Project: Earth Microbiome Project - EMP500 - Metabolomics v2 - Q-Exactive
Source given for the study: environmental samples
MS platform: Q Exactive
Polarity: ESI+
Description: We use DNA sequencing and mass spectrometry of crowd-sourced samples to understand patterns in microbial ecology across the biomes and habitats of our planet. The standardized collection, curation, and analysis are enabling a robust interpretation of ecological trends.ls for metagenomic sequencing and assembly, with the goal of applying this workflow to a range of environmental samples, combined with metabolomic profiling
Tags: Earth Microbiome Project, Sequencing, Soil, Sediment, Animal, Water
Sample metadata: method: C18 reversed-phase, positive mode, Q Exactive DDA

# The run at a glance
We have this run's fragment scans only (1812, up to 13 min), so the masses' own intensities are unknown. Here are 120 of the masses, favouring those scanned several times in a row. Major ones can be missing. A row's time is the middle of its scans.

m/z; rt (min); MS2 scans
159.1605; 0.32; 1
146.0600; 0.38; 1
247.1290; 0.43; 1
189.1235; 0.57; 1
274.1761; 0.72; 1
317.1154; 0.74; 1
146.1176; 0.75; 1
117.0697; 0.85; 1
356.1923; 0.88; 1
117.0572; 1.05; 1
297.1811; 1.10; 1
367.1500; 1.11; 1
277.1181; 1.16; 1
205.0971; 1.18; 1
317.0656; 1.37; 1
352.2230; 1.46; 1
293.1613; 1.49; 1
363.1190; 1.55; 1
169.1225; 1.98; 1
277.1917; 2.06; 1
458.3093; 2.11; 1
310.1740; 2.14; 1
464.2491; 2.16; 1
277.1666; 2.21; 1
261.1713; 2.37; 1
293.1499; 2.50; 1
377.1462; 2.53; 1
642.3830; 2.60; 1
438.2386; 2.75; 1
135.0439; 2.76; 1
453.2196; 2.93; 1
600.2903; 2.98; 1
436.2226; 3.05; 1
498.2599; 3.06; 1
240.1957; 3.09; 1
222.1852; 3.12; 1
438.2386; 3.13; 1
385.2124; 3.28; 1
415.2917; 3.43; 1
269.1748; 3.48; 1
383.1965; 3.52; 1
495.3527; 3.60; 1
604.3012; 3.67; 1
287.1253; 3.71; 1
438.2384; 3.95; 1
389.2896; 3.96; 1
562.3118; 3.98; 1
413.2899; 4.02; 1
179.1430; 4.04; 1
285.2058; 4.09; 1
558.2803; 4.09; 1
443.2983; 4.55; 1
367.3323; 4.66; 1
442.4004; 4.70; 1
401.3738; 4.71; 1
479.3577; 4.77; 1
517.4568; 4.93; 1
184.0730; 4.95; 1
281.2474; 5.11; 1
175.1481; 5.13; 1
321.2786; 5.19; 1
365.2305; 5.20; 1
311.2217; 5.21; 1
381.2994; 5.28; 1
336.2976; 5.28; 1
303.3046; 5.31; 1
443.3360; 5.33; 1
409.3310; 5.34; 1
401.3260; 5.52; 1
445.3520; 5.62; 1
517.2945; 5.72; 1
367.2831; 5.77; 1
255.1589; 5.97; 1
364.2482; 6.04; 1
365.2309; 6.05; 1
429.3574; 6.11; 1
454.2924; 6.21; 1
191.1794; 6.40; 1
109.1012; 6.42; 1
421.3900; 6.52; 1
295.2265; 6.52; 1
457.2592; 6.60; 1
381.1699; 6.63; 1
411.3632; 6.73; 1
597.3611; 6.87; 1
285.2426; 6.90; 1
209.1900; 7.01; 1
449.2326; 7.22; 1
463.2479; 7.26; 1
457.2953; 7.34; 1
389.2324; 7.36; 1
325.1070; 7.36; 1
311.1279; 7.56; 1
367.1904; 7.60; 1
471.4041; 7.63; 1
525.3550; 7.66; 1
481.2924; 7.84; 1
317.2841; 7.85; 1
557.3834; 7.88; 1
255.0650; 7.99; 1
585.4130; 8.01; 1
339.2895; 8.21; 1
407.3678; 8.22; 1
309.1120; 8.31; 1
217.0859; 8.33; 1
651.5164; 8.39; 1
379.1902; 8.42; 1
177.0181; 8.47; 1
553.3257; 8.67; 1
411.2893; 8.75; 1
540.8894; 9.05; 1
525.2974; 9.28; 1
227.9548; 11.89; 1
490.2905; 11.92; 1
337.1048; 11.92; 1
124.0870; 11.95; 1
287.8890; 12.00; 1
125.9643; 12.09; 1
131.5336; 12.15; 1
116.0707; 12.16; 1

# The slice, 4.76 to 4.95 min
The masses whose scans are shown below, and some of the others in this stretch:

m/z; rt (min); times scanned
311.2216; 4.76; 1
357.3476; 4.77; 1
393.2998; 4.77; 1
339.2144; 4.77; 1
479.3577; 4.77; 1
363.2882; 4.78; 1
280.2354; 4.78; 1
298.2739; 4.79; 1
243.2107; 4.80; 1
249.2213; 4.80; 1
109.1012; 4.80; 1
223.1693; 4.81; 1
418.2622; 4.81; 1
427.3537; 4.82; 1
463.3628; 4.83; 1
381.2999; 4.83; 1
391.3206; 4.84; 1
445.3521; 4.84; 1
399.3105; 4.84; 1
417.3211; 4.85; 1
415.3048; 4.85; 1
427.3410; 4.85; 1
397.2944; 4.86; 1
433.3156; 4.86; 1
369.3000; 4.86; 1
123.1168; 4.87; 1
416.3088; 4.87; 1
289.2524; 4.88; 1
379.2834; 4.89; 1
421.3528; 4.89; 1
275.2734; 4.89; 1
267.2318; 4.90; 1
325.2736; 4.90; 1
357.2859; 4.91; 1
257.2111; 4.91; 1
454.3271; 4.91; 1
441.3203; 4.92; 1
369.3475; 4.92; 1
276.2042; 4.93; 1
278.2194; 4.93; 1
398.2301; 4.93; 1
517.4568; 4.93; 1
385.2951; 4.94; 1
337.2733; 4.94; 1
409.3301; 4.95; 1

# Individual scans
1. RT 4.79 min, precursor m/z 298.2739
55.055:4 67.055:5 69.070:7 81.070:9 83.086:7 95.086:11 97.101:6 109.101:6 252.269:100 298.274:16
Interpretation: C18H36NO2+; most likely C18H35NO2 as [M+H]+. No structure assigned. (p = 0.94).
Candidates for C18H35NO2 [M+H]+, with the chance of each: 2-aminooctadec-9-enoic acid, CCCCCCCCC=CCCCCCCC(N)C(=O)O 24% | 6-dodecylpiperidine-2-carboxylic acid, CCCCCCCCCCCCC1CCCC(C(=O)O)N1 6% | none of these 70%

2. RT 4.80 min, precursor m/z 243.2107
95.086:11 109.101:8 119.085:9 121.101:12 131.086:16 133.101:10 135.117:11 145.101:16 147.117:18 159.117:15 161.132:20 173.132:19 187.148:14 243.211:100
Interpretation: Composition C18H27+; not identified further. (p = 1.00)

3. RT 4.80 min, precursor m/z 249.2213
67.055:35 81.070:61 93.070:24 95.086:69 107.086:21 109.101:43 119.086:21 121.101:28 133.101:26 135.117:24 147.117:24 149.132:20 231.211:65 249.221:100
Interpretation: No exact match. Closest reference: FA 18:2 ([M+H-H2O]+ 263.2369), shifted by -14.0157 (-CH2). 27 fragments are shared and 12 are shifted. That gives C17H29O+.

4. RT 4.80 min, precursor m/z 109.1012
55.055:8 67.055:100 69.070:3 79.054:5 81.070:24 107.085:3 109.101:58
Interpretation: Composition C8H13+; not identified further. (p = 1.00)

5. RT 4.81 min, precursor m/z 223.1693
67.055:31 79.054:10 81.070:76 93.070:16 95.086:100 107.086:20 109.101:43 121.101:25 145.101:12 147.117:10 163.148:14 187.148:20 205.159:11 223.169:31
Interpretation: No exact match. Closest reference: FA 18:3 ([M+H]+ 279.2319), shifted by -56.0626 (-C4H8). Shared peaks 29, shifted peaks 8. That gives C14H22O2 ([M+H]+). Suggests C4H8 fewer (shorter chain). The scaffold is a hypothesis.

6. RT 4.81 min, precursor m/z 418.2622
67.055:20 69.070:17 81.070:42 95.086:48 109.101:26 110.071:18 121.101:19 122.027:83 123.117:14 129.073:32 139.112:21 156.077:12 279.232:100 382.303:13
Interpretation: C21H40NO5S+; most likely C21H39NO5S as [M+H]+. No structure assigned. (p = 0.88).
Candidates for C21H39NO5S [M+H]+, with the chance of each: CCCCCCCC(CC(=O)CCCCCCCC(=O)O)SCC(N)C(=O)O (in silico) 12% | CCCCCCCCCCCCC=CC(SCC(N)C(=O)O)C(O)CC(=O)O 4% | none of these 84%

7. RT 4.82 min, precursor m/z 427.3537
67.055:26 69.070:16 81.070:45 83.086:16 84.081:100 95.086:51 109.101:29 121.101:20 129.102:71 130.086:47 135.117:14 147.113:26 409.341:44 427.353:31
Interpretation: C24H47N2O4+; most likely C24H46N2O4 as [M+H]+. No structure assigned. (p = 0.94) Class: Carboxylic acids and derivatives.

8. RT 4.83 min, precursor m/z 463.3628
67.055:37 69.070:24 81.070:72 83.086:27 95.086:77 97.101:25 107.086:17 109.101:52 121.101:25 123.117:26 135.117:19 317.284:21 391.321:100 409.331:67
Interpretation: Mass differences fit 3 H2O to 409.331. Tentatively the lipid MG 22:0;O3 (C25H50O7, [M+H]+). (p = 0.51)

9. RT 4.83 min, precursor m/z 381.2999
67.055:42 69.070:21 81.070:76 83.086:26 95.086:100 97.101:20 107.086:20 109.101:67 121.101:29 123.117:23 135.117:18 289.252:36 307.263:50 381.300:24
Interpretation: Composition C23H41O4+; not identified further. (p = 1.00) Class: Glycerolipids.

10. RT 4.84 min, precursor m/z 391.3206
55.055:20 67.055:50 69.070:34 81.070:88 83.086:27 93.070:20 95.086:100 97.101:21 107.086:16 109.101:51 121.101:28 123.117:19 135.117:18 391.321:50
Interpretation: Composition C25H43O3+; not identified further. (p = 0.99)

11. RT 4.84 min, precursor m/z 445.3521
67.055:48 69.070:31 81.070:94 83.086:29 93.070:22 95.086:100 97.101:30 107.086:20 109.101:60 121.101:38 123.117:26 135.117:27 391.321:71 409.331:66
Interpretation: Appears at about the same time as scan 8, and together they fit one molecule, C25H50O7, as [M+H]+ there and [M+H-H2O]+ here. So this ion is probably C25H49O6+.

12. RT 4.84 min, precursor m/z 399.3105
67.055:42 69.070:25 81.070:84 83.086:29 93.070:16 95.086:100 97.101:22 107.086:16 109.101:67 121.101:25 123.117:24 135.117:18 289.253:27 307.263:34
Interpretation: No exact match. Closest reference: MG 18:1 ([M+H]+ 357.2999), shifted by +42.0106 (+C2H2O). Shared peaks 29, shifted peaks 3. Formula C23H42O5, [M+H]+. The link is tentative.

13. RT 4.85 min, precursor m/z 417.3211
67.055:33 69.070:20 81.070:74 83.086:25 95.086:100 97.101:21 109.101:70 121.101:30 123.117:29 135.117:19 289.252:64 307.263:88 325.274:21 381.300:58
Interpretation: Level 3: related to MG 16:1, with +C4H8O2 (+88.0524 Da). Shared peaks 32, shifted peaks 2. Formula C23H44O6, [M+H]+. The scaffold is a hypothesis.

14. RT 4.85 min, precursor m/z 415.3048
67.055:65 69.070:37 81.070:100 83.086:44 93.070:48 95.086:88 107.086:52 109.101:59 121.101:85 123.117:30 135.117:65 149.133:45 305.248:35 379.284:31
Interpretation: Mass differences fit 2 H2O to 379.284. Fragments with one fitting formula: 109.101 C8H13+, 107.086 C8H11+, 95.086 C7H11+, 81.070 C6H9+, 67.055 C5H7+. No formula scored well. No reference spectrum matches.

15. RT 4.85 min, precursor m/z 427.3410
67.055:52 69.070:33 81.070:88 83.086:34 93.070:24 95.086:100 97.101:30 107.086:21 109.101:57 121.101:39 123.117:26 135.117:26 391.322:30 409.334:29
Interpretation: Comes out with scan 8, and together they fit one molecule, C25H50O7, as [M+H]+ there and [M+H-2H2O]+ here. Without that clue: Fragments with one fitting formula: 109.101 C8H13+, 95.086 C7H11+, 83.086 C6H11+, 81.070 C6H9+, 67.055 C5H7+. No formula scored well. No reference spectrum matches.

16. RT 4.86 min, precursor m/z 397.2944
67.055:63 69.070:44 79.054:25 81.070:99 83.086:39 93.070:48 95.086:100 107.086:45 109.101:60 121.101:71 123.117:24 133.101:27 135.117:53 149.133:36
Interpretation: Tentative composition C23H41O5+.

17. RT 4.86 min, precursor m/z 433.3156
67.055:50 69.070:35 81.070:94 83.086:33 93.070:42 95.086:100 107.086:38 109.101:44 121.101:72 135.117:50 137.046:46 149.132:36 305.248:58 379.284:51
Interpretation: Mass differences fit 3 H2O to 379.284. C23H45O7+; most likely C23H44O7 as [M+H]+. No structure assigned. (p = 0.85) Class: Fatty Acyls.

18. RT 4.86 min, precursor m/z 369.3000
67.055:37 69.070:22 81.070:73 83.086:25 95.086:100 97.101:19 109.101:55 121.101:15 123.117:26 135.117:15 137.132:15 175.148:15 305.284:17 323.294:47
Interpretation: Composition C22H41O4+; not identified further. (p = 0.99)

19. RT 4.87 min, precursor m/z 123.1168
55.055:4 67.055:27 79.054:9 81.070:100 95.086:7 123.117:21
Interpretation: Composition C9H15+; not identified further. (p = 1.00)

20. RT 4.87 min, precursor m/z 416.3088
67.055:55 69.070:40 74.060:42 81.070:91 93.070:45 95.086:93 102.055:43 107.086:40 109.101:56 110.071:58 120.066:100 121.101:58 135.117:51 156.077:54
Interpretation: Composition C23H43O6+; not identified further. The selected precursor is its M+1 isotope peak. (p = 0.97)

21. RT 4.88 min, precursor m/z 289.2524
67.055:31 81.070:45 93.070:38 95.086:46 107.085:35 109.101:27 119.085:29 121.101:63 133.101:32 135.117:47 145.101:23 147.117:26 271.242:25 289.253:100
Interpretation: Composition C20H33O+; not identified further. (p = 1.00)

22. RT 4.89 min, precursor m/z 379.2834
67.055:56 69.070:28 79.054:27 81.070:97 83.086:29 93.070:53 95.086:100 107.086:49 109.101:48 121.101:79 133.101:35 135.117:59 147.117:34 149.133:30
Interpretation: Tentative composition C23H39O4+.

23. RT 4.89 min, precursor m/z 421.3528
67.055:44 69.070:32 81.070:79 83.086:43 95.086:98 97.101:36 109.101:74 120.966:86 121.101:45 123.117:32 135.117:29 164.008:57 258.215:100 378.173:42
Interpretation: Fragments with one fitting formula: 109.101 C8H13+, 95.086 C7H11+, 83.086 C6H11+, 81.070 C6H9+, 67.055 C5H7+. No formula scored well. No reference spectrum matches.

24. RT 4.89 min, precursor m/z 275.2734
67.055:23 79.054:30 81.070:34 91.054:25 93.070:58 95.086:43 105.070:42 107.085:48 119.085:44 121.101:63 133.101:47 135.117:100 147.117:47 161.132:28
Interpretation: Composition C20H35+; not identified further. (p = 0.99)

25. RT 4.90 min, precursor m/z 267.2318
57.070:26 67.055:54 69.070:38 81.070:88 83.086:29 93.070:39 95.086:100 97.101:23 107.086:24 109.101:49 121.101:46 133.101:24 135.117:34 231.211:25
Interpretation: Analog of FA 18:1; mass difference -16.0313, -CH4. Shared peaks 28, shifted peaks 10. Ion C17H31O2+, neutral C17H30O2. The scaffold is a hypothesis.

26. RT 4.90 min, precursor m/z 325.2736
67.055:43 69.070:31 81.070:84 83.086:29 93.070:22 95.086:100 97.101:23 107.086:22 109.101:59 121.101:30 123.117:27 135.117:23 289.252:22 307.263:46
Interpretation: Composition C20H37O3+; not identified further. (p = 1.00)

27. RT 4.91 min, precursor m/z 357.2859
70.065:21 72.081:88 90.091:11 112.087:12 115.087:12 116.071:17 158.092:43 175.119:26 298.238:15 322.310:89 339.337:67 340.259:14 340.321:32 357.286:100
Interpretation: Mass differences fit NH3 to 340.259. Composition C18H37N4O3+; not identified further. (p = 0.99) Class: Carboxylic acids and derivatives.

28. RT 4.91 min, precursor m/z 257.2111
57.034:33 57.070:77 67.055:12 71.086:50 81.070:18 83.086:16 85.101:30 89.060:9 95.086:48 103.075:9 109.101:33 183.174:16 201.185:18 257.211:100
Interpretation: Composition C15H29O3+; not identified further. (p = 1.00) Class: Glycerolipids.

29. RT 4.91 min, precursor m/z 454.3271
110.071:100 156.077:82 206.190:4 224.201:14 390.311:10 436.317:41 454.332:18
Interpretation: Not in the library, but it fragments like His-CDCA (CC(CCC(=O)NC(Cc1c[nH]cn1)C(=O)O)C1CCC2C3C(O)CC4CC(O)CCC4(C)C3CCC12C) offset by -76.0313 = -C6H4. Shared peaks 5, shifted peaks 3. Likely C24H43N3O5, observed as [M+H]+. The link is tentative.

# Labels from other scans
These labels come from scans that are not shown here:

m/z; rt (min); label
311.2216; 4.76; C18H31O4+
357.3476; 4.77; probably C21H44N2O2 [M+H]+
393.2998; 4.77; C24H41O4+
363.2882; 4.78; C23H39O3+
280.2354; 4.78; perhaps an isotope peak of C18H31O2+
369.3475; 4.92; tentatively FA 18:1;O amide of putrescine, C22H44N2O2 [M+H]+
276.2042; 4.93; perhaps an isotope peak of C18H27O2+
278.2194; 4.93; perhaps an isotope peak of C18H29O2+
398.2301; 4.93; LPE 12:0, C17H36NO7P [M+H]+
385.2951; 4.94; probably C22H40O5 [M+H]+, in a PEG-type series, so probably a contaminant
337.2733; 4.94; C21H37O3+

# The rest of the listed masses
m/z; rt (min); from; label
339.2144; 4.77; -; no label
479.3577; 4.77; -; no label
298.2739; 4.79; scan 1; probably C18H35NO2 [M+H]+
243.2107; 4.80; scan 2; C18H27+
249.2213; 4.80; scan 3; C17H29O+
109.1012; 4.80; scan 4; C8H13+
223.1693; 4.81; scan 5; probably C14H22O2 [M+H]+
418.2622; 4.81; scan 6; probably C21H39NO5S [M+H]+
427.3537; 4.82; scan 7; probably C24H46N2O4 [M+H]+
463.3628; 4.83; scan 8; tentatively MG 22:0;O3, C25H50O7 [M+H]+
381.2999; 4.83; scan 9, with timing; probably [M+H-2H2O]+ of the molecule that gives 417.3211 (C23H44O6), in a PEG-type series, so probably a contaminant
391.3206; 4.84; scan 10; C25H43O3+
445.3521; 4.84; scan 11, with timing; probably [M+H-H2O]+ of the molecule that gives 463.3628 (tentatively MG 22:0;O3)
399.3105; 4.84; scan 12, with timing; probably [M+H-H2O]+ of the molecule that gives 417.3211 (C23H44O6), in a PEG-type series, so probably a contaminant
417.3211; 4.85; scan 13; probably C23H44O6 [M+H]+, in a PEG-type series, so probably a contaminant
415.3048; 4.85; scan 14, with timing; probably [M+H-H2O]+ of the molecule that gives 433.3156 (C23H44O7)
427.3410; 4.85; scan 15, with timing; probably [M+H-2H2O]+ of the molecule that gives 463.3628 (tentatively MG 22:0;O3)
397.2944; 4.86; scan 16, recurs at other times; tentatively C23H41O5+ (perhaps background, or a peak's tail)
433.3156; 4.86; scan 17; probably C23H44O7 [M+H]+
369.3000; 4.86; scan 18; C22H41O4+
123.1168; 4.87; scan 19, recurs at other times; C9H15+ (perhaps background, or a peak's tail)
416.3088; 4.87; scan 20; perhaps an isotope peak of C23H43O6+
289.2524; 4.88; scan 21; C20H33O+
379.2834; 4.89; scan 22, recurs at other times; tentatively C23H39O4+ (perhaps background, or a peak's tail)
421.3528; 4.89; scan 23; no label
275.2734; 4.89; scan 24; C20H35+
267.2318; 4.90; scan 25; C17H31O2+, in a PEG-type series, so probably a contaminant
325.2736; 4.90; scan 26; C20H37O3+
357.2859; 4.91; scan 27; C18H37N4O3+
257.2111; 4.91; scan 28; C15H29O3+
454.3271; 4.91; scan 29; probably C24H43N3O5 [M+H]+
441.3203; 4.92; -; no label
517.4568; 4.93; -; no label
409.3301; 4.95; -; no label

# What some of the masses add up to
- At 4.83 min, 3 masses probably come from one molecule, tentatively MG 22:0;O3 (C25H50O7): 463.3628 [M+H]+, 445.3521 [M+H-H2O]+ and 427.3410 [M+H-2H2O]+.
- At 4.85 min, 3 masses probably come from one molecule, C23H44O6, in a PEG-type series, so probably a contaminant: 417.3211 [M+H]+, 399.3105 [M+H-H2O]+ and 381.2999 [M+H-2H2O]+.
- At 4.86 min, 2 masses probably come from one molecule, C23H44O7: 433.3156 [M+H]+ and 415.3048 [M+H-H2O]+.